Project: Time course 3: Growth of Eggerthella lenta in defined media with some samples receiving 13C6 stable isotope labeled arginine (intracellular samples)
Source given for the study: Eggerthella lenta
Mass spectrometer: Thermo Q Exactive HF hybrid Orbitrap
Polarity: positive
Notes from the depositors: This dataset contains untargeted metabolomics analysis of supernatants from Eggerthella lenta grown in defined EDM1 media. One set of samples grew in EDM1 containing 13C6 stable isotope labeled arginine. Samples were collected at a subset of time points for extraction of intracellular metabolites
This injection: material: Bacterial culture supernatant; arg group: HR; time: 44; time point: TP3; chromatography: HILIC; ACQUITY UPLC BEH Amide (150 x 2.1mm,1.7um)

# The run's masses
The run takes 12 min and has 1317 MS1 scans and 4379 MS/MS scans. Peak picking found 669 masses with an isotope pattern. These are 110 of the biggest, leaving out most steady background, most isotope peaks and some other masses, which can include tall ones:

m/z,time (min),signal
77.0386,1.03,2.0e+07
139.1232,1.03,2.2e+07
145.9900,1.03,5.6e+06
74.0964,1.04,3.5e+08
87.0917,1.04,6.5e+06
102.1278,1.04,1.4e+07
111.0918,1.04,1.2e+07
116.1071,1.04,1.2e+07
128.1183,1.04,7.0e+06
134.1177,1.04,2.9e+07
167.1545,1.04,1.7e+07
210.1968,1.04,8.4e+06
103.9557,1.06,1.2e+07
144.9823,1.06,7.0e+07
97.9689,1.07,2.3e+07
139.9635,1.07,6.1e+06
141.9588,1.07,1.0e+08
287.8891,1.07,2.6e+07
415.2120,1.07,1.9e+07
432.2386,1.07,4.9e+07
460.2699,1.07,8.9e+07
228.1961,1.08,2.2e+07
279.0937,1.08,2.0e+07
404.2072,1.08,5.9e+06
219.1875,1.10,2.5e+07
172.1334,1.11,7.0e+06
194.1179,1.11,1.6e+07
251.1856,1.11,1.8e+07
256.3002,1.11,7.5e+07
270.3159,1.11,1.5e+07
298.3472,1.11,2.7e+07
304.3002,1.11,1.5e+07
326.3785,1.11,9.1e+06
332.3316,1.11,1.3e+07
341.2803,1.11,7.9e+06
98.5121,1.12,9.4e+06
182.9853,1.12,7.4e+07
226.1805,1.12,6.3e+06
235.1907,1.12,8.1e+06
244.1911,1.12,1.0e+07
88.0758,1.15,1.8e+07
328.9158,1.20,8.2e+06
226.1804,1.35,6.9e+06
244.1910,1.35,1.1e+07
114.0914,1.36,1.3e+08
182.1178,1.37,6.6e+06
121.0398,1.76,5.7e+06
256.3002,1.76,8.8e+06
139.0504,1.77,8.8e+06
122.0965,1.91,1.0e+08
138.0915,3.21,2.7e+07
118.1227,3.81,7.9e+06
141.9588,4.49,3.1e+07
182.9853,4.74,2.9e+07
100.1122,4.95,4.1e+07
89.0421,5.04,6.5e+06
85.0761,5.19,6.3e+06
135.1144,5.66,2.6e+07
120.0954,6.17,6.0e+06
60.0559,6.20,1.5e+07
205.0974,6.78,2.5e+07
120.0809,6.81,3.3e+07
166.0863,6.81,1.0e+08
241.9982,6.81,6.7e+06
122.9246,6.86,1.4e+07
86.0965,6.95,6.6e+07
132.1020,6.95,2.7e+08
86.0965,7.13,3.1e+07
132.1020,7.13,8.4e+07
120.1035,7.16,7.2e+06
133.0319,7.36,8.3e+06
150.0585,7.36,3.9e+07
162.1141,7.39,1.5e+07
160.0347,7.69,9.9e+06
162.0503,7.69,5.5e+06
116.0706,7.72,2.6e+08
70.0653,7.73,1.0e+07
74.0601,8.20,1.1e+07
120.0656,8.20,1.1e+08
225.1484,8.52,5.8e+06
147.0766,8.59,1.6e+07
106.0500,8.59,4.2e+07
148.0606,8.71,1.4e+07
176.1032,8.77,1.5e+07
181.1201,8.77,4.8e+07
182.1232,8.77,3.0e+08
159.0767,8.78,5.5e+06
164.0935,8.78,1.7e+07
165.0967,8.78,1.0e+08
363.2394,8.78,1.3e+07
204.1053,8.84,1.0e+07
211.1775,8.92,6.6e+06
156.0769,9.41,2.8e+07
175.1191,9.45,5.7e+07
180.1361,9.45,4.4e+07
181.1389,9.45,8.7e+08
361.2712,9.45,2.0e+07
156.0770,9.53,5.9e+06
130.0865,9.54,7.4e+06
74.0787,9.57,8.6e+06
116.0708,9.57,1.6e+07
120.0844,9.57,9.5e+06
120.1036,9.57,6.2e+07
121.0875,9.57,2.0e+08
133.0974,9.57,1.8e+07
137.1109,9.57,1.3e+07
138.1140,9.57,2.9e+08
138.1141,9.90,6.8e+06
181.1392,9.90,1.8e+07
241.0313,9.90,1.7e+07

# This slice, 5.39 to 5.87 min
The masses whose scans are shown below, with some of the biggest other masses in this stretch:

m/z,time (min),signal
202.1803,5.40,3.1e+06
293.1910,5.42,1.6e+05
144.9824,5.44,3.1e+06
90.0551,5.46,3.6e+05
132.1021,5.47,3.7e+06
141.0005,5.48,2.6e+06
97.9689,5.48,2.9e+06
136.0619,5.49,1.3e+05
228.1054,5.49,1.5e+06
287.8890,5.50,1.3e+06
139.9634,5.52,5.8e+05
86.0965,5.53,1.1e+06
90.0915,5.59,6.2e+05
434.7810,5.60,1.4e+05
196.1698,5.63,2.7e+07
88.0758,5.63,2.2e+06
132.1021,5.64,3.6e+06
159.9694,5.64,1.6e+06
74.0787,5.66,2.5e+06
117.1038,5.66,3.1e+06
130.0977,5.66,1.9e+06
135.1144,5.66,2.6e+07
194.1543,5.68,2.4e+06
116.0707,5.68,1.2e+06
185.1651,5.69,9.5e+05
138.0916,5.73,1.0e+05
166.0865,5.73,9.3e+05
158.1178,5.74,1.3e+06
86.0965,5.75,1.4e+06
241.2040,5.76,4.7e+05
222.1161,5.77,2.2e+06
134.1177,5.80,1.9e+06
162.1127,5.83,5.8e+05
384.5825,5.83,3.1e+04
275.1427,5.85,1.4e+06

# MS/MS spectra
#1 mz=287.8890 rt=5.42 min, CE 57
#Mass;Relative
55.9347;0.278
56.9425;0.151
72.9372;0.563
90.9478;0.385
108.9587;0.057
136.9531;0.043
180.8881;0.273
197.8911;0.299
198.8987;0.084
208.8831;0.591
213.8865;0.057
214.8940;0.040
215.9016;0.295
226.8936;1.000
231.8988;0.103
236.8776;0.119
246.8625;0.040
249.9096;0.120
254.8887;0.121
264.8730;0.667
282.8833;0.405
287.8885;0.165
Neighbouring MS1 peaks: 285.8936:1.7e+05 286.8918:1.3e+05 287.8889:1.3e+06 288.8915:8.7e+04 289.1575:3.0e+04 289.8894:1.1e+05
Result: Likely inorganic or metal-containing ion. (p = 0.80)

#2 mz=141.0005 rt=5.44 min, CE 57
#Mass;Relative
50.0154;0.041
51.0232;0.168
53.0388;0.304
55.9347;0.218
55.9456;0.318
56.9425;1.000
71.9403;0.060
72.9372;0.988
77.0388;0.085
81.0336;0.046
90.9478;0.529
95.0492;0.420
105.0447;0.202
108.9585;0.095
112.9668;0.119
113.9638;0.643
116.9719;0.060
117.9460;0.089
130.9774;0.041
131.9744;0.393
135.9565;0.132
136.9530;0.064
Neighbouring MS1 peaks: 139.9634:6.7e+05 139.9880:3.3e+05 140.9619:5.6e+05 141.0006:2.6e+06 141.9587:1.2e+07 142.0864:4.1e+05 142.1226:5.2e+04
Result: Likely inorganic or metal-containing ion. (p = 0.80)

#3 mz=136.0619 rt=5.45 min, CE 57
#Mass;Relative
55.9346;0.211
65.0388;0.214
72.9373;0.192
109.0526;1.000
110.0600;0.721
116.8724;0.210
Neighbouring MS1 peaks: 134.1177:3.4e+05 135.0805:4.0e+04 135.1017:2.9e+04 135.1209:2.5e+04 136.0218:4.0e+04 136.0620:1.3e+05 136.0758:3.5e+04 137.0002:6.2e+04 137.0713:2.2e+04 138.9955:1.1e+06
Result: Ion formula probably C5H6N5+. A better scan would help confirm this. Much of the strong signal is not assigned to this ion.

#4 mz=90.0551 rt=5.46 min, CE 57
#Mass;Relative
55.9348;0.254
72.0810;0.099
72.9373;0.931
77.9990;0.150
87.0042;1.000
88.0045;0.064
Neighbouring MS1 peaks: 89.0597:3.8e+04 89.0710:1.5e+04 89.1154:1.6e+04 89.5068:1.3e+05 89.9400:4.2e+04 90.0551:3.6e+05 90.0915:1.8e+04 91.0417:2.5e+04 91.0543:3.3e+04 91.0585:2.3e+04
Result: Composition C3H8NO2+; not identified further. Much of the strong signal is not assigned to this ion.

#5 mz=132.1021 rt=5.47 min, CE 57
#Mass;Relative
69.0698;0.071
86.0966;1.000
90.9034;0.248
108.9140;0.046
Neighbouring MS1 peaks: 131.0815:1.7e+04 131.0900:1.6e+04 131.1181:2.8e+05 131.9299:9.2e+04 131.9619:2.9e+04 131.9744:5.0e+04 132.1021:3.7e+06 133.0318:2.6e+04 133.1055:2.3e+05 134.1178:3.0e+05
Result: Likely formula C6H13NO2 ([M+H]+, ion C6H14NO2+). (p = 0.88).
Structure candidates for C6H13NO2 [M+H]+, most likely first: 27% Norleucine, CCCCC(N)C(=O)O; 8% Leucine, CC(C)CC(N)C(=O)O; 65% other
Assigned peaks: 86.0966: C5H12N+ (loss of CH2O2); 69.0698: C5H9+ (loss of CH5NO2)

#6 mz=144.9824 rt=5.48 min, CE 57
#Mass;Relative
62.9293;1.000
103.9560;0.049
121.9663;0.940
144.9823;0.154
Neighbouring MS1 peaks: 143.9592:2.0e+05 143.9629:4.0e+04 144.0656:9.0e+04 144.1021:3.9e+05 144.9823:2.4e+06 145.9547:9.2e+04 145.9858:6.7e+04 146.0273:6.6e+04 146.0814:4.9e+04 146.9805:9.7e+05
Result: Likely inorganic or metal-containing ion. (p = 0.80)

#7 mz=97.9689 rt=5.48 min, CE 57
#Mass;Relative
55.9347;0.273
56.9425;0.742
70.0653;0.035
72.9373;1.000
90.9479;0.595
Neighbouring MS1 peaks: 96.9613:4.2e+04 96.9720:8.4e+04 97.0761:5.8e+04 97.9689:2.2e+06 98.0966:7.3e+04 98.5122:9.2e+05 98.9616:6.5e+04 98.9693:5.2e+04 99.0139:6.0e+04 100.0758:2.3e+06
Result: Likely inorganic or metal-containing ion. (p = 0.80)

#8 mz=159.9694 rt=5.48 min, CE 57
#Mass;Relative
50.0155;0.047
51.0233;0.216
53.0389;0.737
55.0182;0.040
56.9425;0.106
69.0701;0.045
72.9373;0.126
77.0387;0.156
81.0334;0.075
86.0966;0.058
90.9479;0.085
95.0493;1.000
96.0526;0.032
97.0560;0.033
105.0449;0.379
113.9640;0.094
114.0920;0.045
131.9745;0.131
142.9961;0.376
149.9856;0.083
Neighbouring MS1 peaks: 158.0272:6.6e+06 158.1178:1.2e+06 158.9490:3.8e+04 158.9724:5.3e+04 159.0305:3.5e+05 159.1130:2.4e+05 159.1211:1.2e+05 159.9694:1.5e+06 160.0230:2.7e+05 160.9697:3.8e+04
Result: Mass differences fit CO to 131.9745.

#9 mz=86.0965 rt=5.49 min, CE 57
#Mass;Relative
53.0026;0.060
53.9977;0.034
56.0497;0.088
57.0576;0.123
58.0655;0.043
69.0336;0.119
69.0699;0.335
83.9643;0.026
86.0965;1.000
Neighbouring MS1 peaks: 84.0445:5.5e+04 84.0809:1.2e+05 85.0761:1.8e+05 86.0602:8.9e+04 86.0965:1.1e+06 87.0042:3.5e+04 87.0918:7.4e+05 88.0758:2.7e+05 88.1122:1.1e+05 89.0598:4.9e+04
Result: Likely formula C5H11N ([M+H]+, ion C5H12N+). (p = 0.79).
Structure candidates for C5H11N [M+H]+, most likely first: 7% pentan-2-imine, CCCC(C)=N; 7% Piperidine, C1CCNCC1; 86% other
Assigned peaks: 86.0965: C5H12N+ precursor; 69.0699: C5H9+ (loss of NH3); 58.0655: C3H8N+ (loss of C2H4); 56.0497: C3H6N+ (loss of C2H6)

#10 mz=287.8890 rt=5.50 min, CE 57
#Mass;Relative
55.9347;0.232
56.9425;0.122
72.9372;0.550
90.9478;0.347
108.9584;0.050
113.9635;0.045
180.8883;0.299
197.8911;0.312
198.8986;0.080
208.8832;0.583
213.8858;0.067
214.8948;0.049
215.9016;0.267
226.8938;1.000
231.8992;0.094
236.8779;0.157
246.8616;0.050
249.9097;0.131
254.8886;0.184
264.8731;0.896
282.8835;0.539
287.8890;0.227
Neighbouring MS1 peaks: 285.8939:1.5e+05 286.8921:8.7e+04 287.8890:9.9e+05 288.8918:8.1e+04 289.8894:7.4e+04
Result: Likely inorganic or metal-containing ion. (p = 0.80)

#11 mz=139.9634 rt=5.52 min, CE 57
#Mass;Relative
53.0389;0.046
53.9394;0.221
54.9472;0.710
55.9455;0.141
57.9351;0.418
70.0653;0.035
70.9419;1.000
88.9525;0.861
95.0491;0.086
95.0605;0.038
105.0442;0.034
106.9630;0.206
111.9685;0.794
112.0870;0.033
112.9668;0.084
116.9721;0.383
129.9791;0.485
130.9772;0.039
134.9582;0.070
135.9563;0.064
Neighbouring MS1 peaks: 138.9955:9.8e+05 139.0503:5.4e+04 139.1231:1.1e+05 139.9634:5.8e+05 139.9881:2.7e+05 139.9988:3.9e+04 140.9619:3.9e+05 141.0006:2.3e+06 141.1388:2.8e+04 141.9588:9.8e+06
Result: Likely inorganic or metal-containing ion. (p = 0.80)

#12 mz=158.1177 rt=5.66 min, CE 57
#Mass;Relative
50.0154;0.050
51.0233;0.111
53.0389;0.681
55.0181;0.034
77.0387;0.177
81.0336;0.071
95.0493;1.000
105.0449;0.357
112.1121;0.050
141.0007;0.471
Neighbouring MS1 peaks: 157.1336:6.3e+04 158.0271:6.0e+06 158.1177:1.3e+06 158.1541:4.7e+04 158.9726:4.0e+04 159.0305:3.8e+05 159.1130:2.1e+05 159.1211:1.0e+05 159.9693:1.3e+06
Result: Composition C8H16NO2+; not identified further. (p = 0.98).
Assigned peaks: 112.1121: C7H14N+ (loss of CH2O2); 95.0493: C6H7O+; 81.0336: C5H5O+; 77.0387: C6H5+; 53.0389: C4H5+; 51.0233: C4H3+

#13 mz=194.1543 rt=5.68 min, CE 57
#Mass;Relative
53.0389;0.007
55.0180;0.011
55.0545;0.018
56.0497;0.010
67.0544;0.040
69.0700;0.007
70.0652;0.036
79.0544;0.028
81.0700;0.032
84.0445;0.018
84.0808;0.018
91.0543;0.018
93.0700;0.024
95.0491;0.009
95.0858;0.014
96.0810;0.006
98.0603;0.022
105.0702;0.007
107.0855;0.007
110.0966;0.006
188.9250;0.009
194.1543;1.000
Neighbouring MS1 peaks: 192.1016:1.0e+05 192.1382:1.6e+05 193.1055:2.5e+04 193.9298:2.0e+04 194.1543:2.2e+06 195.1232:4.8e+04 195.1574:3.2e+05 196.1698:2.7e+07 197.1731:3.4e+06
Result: Likely formula C12H19NO ([M+H]+, ion C12H20NO+). (p = 0.86).
Structure candidates for C12H19NO [M+H]+, most likely first: 15% 1-azatricyclo[7.3.1.05,13]tridecan-2-one, O=C1CCC2CCCC3CCCN1C32; 6% 4-methyl-9-azatricyclo[7.3.0.03,5]dodecan-8-one, CC1C2CCC(=O)N3CCCC3CC12; 5% C=CCC1CCCC(=O)N2CCCC12; 74% other
Assigned peaks: 194.1543: C12H20NO+ precursor; 110.0966: C7H12N+ (loss of C5H8O); 107.0855: C8H11+ (loss of C4H9NO); 105.0702: C8H9+ (loss of C4H11NO); 98.0603: C5H8NO+ (loss of C7H12); 96.0810: C6H10N+ (loss of C6H10O); 95.0858: C7H11+ (loss of C5H9NO); 95.0491: C6H7O+ (loss of C6H13N); 93.0700: C7H9+; 91.0543: C7H7+; 84.0808: C5H10N+; 84.0445: C4H6NO+; 81.0700: C6H9+; 79.0544: C6H7+; 70.0652: C4H8N+; 69.0700: C5H9+; 67.0544: C5H7+; 56.0497: C3H6N+; 55.0545: C4H7+; 55.0180: C3H3O+; 53.0389: C4H5+

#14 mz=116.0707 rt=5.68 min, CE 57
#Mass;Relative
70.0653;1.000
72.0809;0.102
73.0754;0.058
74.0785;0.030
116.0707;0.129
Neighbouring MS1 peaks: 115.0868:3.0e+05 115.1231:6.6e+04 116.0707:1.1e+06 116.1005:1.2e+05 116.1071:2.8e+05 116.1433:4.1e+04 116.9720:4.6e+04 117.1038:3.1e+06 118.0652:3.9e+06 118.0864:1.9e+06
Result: Best structure, with high confidence: Proline, O=C(O)C1CCCN1 (C5H9NO2, [M+H]+). (p = 0.92).
Structure candidates for C5H9NO2 [M+H]+, most likely first: 92% Proline, O=C(O)C1CCCN1; 8% other
Assigned peaks: 116.0707: C5H10NO2+ precursor; 72.0809: C4H10N+ (loss of CO2); 70.0653: C4H8N+ pyrrolinium (proline/pyrrolidine immonium)

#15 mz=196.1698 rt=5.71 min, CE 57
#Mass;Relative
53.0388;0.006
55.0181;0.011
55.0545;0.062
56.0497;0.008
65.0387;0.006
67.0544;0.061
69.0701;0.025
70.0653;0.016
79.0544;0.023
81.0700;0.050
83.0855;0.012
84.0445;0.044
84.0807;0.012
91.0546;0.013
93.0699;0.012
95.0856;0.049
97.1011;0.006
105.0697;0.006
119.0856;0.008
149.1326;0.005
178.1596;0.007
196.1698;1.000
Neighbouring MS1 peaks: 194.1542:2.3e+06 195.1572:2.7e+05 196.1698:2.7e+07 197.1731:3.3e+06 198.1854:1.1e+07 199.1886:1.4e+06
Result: Likely formula C12H21NO ([M+H]+, ion C12H22NO+). (p = 0.75).
Structure candidates for C12H21NO [M+H]+, most likely first: 16% 5-[(E)-oct-1-enyl]pyrrolidin-2-one, CCCCCCC=CC1CCC(=O)N1; 84% other
Assigned peaks: 196.1698: C12H22NO+ precursor; 178.1596: C12H20N+ (loss of H2O); 149.1326: C11H17+ (loss of CH5NO); 119.0856: C9H11+; 105.0697: C8H9+; 97.1011: C7H13+ (loss of C5H9NO); 95.0856: C7H11+; 93.0699: C7H9+; 91.0546: C7H7+; 84.0807: C5H10N+; 84.0445: C4H6NO+; 83.0855: C6H11+; 81.0700: C6H9+; 79.0544: C6H7+; 70.0653: C4H8N+; 69.0701: C5H9+; 67.0544: C5H7+; 65.0387: C5H5+; 56.0497: C3H6N+; 55.0545: C4H7+; 55.0181: C3H3O+; 53.0388: C4H5+

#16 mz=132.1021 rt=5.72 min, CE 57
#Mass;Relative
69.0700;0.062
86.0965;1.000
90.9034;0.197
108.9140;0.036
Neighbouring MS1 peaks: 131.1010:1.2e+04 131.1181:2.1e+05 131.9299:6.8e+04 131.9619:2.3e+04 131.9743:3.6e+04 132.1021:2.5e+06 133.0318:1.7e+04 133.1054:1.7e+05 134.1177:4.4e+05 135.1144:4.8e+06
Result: Likely formula C6H13NO2 ([M+H]+, ion C6H14NO2+). (p = 0.92). Class: Carboxylic acids and derivatives.
Structure candidates for C6H13NO2 [M+H]+, most likely first: 27% Leucine, CC(C)CC(N)C(=O)O; 9% Norleucine, CCCCC(N)C(=O)O; 64% other
Assigned peaks: 86.0965: C5H12N+ (loss of CH2O2); 69.0700: C5H9+ (loss of CH5NO2)

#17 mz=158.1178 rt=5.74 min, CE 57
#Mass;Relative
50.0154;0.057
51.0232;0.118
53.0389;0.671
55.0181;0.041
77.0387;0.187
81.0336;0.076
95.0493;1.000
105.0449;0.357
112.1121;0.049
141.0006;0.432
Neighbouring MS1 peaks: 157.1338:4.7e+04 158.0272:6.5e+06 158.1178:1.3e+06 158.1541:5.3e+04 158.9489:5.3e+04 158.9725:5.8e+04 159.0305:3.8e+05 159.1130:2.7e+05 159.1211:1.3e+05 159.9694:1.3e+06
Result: Composition C8H16NO2+; not identified further. (p = 0.98).
Assigned peaks: 112.1121: C7H14N+ (loss of CH2O2); 95.0493: C6H7O+; 81.0336: C5H5O+; 77.0387: C6H5+; 55.0181: C3H3O+; 53.0389: C4H5+; 51.0232: C4H3+

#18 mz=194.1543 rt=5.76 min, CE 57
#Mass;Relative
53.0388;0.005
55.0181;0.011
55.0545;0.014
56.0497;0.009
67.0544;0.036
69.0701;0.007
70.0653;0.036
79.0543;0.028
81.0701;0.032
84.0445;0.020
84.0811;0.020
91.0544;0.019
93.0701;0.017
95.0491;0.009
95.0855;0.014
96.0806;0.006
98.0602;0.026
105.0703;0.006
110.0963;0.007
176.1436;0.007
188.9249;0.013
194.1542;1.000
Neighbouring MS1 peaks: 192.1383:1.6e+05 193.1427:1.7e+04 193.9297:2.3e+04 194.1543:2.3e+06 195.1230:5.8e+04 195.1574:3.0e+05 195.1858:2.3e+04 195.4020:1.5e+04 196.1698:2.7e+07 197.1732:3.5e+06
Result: Likely formula C12H19NO ([M+H]+, ion C12H20NO+). (p = 0.86).
Structure candidates for C12H19NO [M+H]+, most likely first: 15% 1-azatricyclo[7.3.1.05,13]tridecan-2-one, O=C1CCC2CCCC3CCCN1C32; 6% 4-methyl-9-azatricyclo[7.3.0.03,5]dodecan-8-one, CC1C2CCC(=O)N3CCCC3CC12; 5% C=CCC1CCCC(=O)N2CCCC12; 74% other
Assigned peaks: 194.1542: C12H20NO+ precursor; 176.1436: C12H18N+ (loss of H2O); 110.0963: C7H12N+ (loss of C5H8O); 105.0703: C8H9+ (loss of C4H11NO); 98.0602: C5H8NO+ (loss of C7H12); 96.0806: C6H10N+ (loss of C6H10O); 95.0855: C7H11+ (loss of C5H9NO); 95.0491: C6H7O+ (loss of C6H13N); 93.0701: C7H9+; 91.0544: C7H7+; 84.0811: C5H10N+; 84.0445: C4H6NO+; 81.0701: C6H9+; 79.0543: C6H7+; 70.0653: C4H8N+; 69.0701: C5H9+; 67.0544: C5H7+; 56.0497: C3H6N+; 55.0545: C4H7+; 55.0181: C3H3O+; 53.0388: C4H5+

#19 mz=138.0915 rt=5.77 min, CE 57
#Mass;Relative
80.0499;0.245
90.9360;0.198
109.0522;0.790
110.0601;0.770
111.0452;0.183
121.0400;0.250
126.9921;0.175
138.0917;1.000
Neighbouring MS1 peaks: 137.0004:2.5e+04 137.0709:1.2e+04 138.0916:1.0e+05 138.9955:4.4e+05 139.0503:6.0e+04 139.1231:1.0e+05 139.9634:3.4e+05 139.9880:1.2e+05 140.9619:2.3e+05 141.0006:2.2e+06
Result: Likely formula C8H11NO ([M+H]+, ion C8H12NO+). (p = 0.96).
Assigned peaks: 138.0917: C8H12NO+ precursor; 110.0601: C6H8NO+ (loss of C2H4); 109.0522: C6H7NO+•; 80.0499: C5H6N+ (loss of C3H6O)

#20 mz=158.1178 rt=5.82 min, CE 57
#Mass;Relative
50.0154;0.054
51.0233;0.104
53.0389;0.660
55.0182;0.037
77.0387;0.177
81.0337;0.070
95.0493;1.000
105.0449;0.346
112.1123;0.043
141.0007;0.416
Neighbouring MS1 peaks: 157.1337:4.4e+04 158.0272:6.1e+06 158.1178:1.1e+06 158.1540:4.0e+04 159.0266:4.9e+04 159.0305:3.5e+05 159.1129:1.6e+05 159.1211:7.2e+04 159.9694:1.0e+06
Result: Composition C8H16NO2+; not identified further. (p = 0.98).
Assigned peaks: 112.1123: C7H14N+ (loss of CH2O2); 95.0493: C6H7O+; 81.0337: C5H5O+; 77.0387: C6H5+; 53.0389: C4H5+; 51.0233: C4H3+

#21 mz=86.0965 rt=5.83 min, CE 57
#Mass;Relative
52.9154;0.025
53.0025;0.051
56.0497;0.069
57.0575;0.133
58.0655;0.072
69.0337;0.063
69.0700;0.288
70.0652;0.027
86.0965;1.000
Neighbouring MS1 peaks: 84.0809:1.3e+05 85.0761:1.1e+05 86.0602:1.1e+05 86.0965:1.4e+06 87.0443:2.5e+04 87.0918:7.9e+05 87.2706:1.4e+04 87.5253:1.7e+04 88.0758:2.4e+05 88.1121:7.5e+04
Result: Composition C5H12N+; not identified further. (p = 1.00).
Assigned peaks: 86.0965: C5H12N+ precursor; 70.0652: C4H8N+ (loss of CH4); 69.0700: C5H9+ (loss of NH3); 58.0655: C3H8N+ (loss of C2H4); 56.0497: C3H6N+ (loss of C2H6)

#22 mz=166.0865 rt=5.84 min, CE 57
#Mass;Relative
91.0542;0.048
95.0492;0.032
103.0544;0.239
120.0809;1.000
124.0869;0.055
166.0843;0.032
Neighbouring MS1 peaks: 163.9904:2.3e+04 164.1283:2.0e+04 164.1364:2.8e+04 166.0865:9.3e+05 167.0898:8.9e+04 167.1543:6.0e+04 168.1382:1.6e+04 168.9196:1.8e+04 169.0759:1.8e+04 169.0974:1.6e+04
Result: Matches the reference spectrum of Phenylalanine. Formula C9H11NO2, ion [M+H]+, structure NC(Cc1ccccc1)C(=O)O.
Assigned peaks: 120.0809: C8H10N+ (loss of CH2O2); 103.0544: C8H7+ (loss of CH5NO2); 91.0542: C7H7+ (loss of C2H5NO2)

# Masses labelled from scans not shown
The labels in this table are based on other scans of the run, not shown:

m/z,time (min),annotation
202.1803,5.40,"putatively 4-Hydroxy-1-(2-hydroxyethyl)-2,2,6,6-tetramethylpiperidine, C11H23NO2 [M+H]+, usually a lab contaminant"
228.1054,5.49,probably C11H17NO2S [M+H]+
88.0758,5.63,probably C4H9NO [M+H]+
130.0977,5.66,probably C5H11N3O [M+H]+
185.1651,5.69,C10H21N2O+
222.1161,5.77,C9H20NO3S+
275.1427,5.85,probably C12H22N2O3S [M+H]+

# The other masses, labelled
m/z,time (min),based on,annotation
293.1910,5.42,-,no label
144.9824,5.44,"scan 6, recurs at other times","probably an inorganic or metal-containing ion (perhaps background, or a peak's tail)"
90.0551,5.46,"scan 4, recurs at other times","probably C3H8NO2+ (the spectrum may be mixed) (perhaps background, or a peak's tail)"
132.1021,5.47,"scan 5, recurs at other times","probably C6H13NO2 [M+H]+ (perhaps background, or a peak's tail)"
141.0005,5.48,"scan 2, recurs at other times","probably an inorganic or metal-containing ion (perhaps background, or a peak's tail)"
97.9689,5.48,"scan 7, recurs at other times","probably an inorganic or metal-containing ion (perhaps background, or a peak's tail)"
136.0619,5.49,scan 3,tentatively C5H6N5+ (the spectrum may be mixed)
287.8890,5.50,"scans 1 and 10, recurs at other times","probably an inorganic or metal-containing ion (perhaps background, or a peak's tail)"
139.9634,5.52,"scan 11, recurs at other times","probably an inorganic or metal-containing ion (perhaps background, or a peak's tail)"
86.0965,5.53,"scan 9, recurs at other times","probably C5H11N [M+H]+ (perhaps background, or a peak's tail)"
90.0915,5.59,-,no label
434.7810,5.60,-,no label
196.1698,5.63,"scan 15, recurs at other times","probably C12H21NO [M+H]+ (perhaps background, or a peak's tail)"
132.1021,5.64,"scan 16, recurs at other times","probably C6H13NO2 [M+H]+ (perhaps background, or a peak's tail)"
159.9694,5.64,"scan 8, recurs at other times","no label (perhaps background, or a peak's tail)"
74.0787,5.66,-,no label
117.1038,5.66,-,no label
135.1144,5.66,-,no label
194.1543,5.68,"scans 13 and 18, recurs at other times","probably C12H19NO [M+H]+ (perhaps background, or a peak's tail)"
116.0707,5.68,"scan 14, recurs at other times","Proline, C5H9NO2 [M+H]+ (perhaps background, or a peak's tail)"
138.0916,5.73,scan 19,probably C8H11NO [M+H]+
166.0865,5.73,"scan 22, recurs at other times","putatively Phenylalanine, C9H11NO2 [M+H]+ (perhaps background, or a peak's tail)"
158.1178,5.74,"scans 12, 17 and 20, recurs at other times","C8H16NO2+ (perhaps background, or a peak's tail)"
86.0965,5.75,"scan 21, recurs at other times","C5H12N+ (perhaps background, or a peak's tail)"
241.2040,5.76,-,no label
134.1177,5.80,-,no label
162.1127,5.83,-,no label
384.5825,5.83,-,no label